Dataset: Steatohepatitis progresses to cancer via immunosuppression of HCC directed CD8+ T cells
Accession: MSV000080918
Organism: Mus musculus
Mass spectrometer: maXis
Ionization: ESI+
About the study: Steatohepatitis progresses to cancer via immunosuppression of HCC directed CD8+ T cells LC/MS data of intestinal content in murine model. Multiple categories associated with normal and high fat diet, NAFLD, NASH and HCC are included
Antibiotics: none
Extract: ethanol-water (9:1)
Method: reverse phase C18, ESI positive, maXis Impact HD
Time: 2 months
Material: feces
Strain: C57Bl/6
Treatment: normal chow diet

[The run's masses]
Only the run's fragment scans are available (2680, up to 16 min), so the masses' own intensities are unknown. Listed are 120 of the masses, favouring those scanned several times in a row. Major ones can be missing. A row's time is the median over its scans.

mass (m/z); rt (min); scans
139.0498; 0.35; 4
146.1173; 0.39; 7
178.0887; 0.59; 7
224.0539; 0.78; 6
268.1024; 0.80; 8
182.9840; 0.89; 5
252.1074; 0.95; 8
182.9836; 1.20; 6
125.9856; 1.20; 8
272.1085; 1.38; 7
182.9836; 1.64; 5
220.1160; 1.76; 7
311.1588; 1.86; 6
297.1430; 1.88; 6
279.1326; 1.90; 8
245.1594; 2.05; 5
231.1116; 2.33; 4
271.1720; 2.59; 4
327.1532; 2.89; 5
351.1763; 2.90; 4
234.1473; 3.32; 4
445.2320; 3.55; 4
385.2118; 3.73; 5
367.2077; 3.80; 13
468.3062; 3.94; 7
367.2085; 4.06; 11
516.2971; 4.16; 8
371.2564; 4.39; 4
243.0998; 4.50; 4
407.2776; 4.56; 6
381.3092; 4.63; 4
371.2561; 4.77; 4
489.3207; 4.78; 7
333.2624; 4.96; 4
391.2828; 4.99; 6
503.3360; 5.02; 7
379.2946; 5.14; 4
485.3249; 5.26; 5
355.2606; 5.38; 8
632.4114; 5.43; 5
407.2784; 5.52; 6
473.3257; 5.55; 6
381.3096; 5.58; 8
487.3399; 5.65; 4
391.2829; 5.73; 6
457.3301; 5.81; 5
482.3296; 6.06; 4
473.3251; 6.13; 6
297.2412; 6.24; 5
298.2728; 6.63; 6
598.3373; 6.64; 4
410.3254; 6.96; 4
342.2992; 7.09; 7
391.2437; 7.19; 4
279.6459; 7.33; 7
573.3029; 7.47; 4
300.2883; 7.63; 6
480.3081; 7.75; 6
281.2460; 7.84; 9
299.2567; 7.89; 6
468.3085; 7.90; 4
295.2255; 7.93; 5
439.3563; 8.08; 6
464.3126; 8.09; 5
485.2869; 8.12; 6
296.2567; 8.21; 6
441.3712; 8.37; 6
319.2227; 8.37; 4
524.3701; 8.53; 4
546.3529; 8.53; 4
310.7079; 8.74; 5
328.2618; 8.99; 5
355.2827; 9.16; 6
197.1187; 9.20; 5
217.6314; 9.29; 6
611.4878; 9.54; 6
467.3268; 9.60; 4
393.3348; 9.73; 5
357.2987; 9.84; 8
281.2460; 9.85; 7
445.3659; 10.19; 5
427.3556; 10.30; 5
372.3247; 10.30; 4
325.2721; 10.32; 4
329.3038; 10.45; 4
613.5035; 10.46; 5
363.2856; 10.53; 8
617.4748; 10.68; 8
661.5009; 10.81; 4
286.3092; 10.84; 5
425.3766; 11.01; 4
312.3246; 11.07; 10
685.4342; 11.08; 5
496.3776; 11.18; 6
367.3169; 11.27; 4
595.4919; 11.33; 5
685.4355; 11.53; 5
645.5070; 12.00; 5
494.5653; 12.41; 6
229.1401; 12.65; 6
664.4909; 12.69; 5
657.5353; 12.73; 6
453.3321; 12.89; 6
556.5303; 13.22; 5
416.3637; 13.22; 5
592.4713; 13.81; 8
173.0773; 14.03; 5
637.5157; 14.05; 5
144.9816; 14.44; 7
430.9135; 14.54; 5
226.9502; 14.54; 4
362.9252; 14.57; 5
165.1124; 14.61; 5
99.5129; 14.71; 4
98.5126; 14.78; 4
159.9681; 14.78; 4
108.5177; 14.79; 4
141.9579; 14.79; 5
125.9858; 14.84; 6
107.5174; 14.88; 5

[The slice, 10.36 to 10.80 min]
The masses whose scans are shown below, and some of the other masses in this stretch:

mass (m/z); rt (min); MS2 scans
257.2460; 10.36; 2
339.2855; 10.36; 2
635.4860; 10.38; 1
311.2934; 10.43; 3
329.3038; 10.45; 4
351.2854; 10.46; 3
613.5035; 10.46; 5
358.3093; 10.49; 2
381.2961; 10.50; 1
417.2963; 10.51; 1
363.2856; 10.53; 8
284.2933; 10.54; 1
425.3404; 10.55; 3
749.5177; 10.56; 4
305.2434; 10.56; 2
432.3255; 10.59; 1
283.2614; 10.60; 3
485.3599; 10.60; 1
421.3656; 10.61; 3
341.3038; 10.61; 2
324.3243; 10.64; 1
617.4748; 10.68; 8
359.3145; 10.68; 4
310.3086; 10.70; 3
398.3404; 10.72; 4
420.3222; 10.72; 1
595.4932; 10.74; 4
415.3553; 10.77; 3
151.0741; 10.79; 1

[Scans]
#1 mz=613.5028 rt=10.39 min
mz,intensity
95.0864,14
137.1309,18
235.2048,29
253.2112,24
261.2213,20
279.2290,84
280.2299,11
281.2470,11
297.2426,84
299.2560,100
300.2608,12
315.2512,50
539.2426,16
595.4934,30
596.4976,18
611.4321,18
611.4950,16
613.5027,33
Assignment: Ion formula probably C36H69O7+.
Annotated peaks: m/z 95.0864 C7H11+ | m/z 137.1309 C10H17+ | m/z 235.2048 C16H27O+ | m/z 261.2213 C18H29O+ | m/z 279.2290 C18H31O2+ | m/z 281.2470 C18H33O2+ | m/z 297.2426 C18H33O3+ | m/z 299.2560 C18H35O3+ | m/z 315.2512 C18H35O4+ | m/z 595.4934 C36H67O6+ | m/z 613.5027 precursor

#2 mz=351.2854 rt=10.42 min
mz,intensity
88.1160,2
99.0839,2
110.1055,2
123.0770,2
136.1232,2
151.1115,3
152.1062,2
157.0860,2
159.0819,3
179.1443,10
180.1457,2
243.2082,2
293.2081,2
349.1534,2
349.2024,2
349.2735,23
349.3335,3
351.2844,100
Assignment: Composition C20H40NaO3+; not identified further. Another ion of the same compound would help confirm this.

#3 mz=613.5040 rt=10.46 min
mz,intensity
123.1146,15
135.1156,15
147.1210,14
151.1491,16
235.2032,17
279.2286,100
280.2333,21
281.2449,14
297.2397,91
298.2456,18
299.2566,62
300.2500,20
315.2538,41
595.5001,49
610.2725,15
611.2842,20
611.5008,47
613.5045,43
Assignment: Ion formula probably C36H69O7+.
Annotated peaks: m/z 123.1146 C9H15+ | m/z 135.1156 C10H15+ | m/z 151.1491 C11H19+ | m/z 235.2032 C16H27O+ | m/z 279.2286 C18H31O2+ | m/z 281.2449 C18H33O2+ | m/z 297.2397 C18H33O3+ | m/z 299.2566 C18H35O3+ | m/z 315.2538 C18H35O4+ | m/z 613.5045 precursor

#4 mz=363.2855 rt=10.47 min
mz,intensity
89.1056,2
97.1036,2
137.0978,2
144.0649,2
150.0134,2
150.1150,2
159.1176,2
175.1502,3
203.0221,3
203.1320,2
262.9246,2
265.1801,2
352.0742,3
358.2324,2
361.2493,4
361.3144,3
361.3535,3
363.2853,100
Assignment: Composition C21H40NaO3+; not identified further. Another ion of the same compound would help confirm this.

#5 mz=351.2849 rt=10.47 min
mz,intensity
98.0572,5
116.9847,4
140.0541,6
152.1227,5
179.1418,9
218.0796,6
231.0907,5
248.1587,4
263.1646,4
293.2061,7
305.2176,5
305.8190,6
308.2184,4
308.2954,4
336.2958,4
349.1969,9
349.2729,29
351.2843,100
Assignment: Composition C20H40NaO3+; not identified further. Another ion of the same compound would help confirm this.

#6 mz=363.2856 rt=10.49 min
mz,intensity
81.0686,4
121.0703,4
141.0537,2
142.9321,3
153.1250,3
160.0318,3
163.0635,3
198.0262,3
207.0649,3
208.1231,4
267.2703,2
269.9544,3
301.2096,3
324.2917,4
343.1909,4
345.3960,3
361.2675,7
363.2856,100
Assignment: Composition C21H40NaO3+; not identified further. Another ion of the same compound would help confirm this.

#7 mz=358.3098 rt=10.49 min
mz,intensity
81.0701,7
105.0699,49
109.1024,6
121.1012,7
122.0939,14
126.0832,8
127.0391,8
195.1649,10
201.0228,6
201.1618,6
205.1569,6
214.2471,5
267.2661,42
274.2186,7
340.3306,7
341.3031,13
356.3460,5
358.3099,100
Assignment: Likely formula C24H39NO ([M+H]+, ion C24H40NO+). Confidence 0.88.
Candidates for C24H41NO2 [M+H-H2O]+, with the chance of each: 9-hydroxy-N-(2-phenylethyl)hexadecanamide, CCCCCCCC(O)CCCCCCCC(=O)NCCc1ccccc1 18% | not listed 82%
Annotated peaks: m/z 81.0701 C6H9+ | m/z 105.0699 C8H9+ | m/z 109.1024 C8H13+ | m/z 121.1012 C9H13+ | m/z 201.1618 C15H21+ | m/z 205.1569 C14H21O+ | m/z 267.2661 C18H35O+ | m/z 358.3099 precursor

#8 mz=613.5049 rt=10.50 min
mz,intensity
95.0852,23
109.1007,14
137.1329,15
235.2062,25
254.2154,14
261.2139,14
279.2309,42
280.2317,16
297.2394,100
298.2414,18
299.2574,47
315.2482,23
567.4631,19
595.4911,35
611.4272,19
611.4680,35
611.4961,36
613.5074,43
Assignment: Ion formula probably C36H69O7+.
Annotated peaks: m/z 95.0852 C7H11+ | m/z 109.1007 C8H13+ | m/z 137.1329 C10H17+ | m/z 235.2062 C16H27O+ | m/z 279.2309 C18H31O2+ | m/z 297.2394 C18H33O3+ | m/z 299.2574 C18H35O3+ | m/z 315.2482 C18H35O4+ | m/z 567.4631 C34H63O6+ | m/z 595.4911 C36H67O6+ | m/z 613.5074 precursor

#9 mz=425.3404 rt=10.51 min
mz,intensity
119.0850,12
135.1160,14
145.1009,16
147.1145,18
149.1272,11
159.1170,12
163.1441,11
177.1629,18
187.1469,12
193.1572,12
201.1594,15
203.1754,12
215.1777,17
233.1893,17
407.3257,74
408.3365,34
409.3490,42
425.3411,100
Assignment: Ion formula probably C29H45O2+. Confidence 0.86.
Annotated peaks: m/z 119.0850 C9H11+ | m/z 135.1160 C10H15+ | m/z 145.1009 C11H13+ | m/z 147.1145 C11H15+ | m/z 159.1170 C12H15+ | m/z 177.1629 C13H21+ | m/z 187.1469 C14H19+ | m/z 193.1572 C13H21O+ | m/z 215.1777 C16H23+ | m/z 233.1893 C16H25O+ | m/z 407.3257 C29H43O+

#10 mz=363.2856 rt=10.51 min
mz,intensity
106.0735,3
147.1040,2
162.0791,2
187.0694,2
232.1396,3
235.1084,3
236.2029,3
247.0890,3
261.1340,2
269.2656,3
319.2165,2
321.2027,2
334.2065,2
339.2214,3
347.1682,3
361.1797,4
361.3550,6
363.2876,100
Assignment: Ion formula probably C21H40NaO3+. Another ion of the same compound would help confirm this.

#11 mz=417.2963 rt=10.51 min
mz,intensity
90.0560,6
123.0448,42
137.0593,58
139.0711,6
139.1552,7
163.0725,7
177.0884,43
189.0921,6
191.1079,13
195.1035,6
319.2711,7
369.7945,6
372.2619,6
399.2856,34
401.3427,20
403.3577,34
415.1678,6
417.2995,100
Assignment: Mass differences fit H2O to 399.2856. Fragments with one fitting formula: 90.0560 C3H8NO2+. No confident formula. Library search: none.

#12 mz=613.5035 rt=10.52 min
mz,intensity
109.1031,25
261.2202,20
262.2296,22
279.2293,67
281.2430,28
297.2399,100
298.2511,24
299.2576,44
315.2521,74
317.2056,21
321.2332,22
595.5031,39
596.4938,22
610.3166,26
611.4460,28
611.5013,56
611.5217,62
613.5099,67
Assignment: No confident formula. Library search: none.

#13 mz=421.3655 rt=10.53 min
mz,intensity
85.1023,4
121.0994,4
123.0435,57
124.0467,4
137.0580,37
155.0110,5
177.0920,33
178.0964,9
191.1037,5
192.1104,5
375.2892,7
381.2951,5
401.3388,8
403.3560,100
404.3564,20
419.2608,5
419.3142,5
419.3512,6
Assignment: Likely formula C27H48O3 ([M+H]+, ion C27H49O3+). Confidence 0.93.
Annotated peaks: m/z 85.1023 C6H13+ | m/z 121.0994 C9H13+ | m/z 123.0435 C7H7O2+ | m/z 137.0580 C8H9O2+ | m/z 177.0920 C11H13O2+ | m/z 191.1037 C12H15O2+ | m/z 403.3560 C27H47O2+

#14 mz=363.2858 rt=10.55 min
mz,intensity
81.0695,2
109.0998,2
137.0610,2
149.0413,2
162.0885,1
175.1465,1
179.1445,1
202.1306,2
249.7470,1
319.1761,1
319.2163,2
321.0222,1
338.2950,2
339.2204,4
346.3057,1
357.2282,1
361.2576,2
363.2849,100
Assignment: Ion formula probably C21H40NaO3+. Another ion of the same compound would help confirm this.

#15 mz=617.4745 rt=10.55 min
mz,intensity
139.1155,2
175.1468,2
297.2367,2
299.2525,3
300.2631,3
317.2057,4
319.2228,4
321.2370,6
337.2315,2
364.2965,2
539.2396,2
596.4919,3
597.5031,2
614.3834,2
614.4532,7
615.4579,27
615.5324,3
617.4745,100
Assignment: Ion formula probably C36H66NaO6+. This scan alone may not settle the call.

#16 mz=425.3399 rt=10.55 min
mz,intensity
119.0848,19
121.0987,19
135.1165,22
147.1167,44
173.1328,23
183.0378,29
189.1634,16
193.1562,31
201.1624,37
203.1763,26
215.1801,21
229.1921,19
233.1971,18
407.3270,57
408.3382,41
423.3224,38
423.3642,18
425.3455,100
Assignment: Mass differences fit H2O to 407.3270. Formula candidates: C29H45O2+ 0.86. If C29H45O2+: peaks explained: 407.3270 C29H43O+, 229.1921 C17H25+, 215.1801 C16H23+, 203.1763 C15H23+, 201.1624 C15H21+, 193.1562 C13H21O+, 189.1634 C14H21+, 173.1328 C13H17+, 147.1167 C11H15+, 135.1165 C10H15+, 119.0848 C9H11+. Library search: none.

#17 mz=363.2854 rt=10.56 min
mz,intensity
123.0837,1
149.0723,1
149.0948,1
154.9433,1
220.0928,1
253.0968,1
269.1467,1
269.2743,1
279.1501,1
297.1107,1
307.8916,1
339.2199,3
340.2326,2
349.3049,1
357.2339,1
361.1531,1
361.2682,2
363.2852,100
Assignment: Composition C21H40NaO3+; not identified further. Another ion of the same compound would help confirm this.

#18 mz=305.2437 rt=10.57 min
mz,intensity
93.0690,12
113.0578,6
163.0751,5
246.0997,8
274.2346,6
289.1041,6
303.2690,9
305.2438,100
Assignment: Ion formula probably C20H33O2+. This scan alone may not settle the call.

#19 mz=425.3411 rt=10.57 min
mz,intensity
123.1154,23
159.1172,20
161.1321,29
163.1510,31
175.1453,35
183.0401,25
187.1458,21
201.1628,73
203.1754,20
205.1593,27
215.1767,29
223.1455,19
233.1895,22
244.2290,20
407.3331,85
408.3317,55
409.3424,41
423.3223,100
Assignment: Ion formula probably C29H45O2+.

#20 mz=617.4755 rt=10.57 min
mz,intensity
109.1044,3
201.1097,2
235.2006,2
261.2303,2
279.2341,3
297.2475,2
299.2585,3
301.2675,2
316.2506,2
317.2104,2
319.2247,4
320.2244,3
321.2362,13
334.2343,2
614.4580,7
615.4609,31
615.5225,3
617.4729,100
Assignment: Ion formula probably C36H66NaO6+. This scan alone may not settle the call.

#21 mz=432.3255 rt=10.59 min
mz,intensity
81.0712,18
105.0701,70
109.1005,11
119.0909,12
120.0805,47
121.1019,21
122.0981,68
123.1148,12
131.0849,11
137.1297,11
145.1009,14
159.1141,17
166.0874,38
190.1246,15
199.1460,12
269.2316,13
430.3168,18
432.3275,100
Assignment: Fragments with one fitting formula: 145.1009 C11H13+, 121.1019 C9H13+, 81.0712 C6H9+. No confident formula. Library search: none.

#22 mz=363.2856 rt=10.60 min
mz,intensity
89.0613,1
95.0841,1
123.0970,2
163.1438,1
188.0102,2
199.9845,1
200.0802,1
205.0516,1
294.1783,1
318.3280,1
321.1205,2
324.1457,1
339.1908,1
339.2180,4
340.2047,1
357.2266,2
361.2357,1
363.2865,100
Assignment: Composition C21H40NaO3+; not identified further. Another ion of the same compound would help confirm this.

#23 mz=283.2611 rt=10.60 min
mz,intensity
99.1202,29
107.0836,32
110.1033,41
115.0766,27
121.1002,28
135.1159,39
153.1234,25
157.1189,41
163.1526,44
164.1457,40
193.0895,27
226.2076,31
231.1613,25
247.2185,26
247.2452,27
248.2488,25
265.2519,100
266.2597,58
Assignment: Composition C18H35O2+; not identified further.

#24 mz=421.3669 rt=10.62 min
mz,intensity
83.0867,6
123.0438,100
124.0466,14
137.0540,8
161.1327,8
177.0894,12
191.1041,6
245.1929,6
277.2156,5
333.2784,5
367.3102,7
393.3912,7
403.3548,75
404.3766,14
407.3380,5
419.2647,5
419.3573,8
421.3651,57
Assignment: Likely formula C27H48O3 ([M+H]+, ion C27H49O3+). Confidence 0.75.
Annotated peaks: m/z 83.0867 C6H11+ | m/z 123.0438 C7H7O2+ | m/z 161.1327 C12H17+ | m/z 177.0894 C11H13O2+ | m/z 191.1041 C12H15O2+ | m/z 277.2156 C18H29O2+ | m/z 333.2784 C22H37O2+ | m/z 403.3548 C27H47O2+ | m/z 421.3651 precursor

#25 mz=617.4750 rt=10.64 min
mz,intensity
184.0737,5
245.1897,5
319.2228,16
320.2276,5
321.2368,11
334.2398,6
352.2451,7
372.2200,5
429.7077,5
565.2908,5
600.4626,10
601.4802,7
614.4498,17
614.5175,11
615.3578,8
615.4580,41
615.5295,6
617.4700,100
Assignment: Ion formula probably C36H66NaO6+. This scan alone may not settle the call.

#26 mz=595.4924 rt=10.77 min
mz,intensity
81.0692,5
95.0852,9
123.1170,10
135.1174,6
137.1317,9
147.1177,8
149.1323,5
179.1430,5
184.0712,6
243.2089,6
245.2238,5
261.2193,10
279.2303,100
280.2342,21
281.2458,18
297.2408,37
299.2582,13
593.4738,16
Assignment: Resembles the [M+H]+ spectrum of *OC1CCC2(C)C(C1)CC(O)C1C2CC(O)C2(C)C(C(C)CCC(=O)O)CCC12 with * = one 18:2 acyl chain (m/z 671.5245); the precursor differs by -C6H4. (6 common, 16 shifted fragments) Formula C36H66O6, [M+H]+. The scaffold is a hypothesis.
Annotated peaks: m/z 123.1170 C9H15+ | m/z 135.1174 C10H15+ | m/z 137.1317 C10H17+ | m/z 147.1177 C11H15+ | m/z 149.1323 C11H17+ | m/z 243.2089 C18H27+ | m/z 245.2238 C18H29+ | m/z 261.2193 C18H29O+ | m/z 279.2303 C18H31O2+ | m/z 297.2408 C18H33O3+

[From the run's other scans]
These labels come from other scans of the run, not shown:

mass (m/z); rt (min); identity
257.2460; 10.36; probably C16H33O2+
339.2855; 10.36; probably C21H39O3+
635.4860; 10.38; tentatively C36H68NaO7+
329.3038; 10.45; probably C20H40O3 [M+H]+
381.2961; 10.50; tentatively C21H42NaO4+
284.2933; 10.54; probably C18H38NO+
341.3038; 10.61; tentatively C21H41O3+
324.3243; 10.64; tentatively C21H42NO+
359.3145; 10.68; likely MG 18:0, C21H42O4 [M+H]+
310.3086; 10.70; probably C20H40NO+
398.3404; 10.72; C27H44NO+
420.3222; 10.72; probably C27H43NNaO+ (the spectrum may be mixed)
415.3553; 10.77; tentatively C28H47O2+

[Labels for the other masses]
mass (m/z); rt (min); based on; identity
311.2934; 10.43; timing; probably [M+H-H2O]+ of the molecule that gives 329.3038 (C20H40O3)
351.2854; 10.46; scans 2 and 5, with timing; probably [M+Na]+ of the molecule that gives 329.3038 (C20H40O3)
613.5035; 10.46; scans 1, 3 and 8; tentatively C36H69O7+
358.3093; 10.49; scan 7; probably C24H39NO [M+H]+
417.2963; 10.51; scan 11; no label
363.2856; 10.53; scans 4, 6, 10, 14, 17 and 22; probably C21H40NaO3+
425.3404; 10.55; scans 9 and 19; tentatively C29H45O2+
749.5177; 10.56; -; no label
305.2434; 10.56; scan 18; tentatively C20H33O2+
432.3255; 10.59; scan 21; no label
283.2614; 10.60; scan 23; probably C18H35O2+
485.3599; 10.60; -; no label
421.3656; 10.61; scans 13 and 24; probably C27H48O3 [M+H]+
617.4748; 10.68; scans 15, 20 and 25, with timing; probably [M+Na]+ of the molecule that gives 595.4932 (C36H66O6)
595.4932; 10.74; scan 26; probably C36H66O6 [M+H]+
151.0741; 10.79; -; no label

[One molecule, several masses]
- At 10.45 min, 3 masses probably come from one molecule, C20H40O3: 329.3038 [M+H]+, 351.2854 [M+Na]+ and 311.2934 [M+H-H2O]+.
- At 10.74 min, 2 masses probably come from one molecule, C36H66O6: 595.4932 [M+H]+ and 617.4748 [M+Na]+.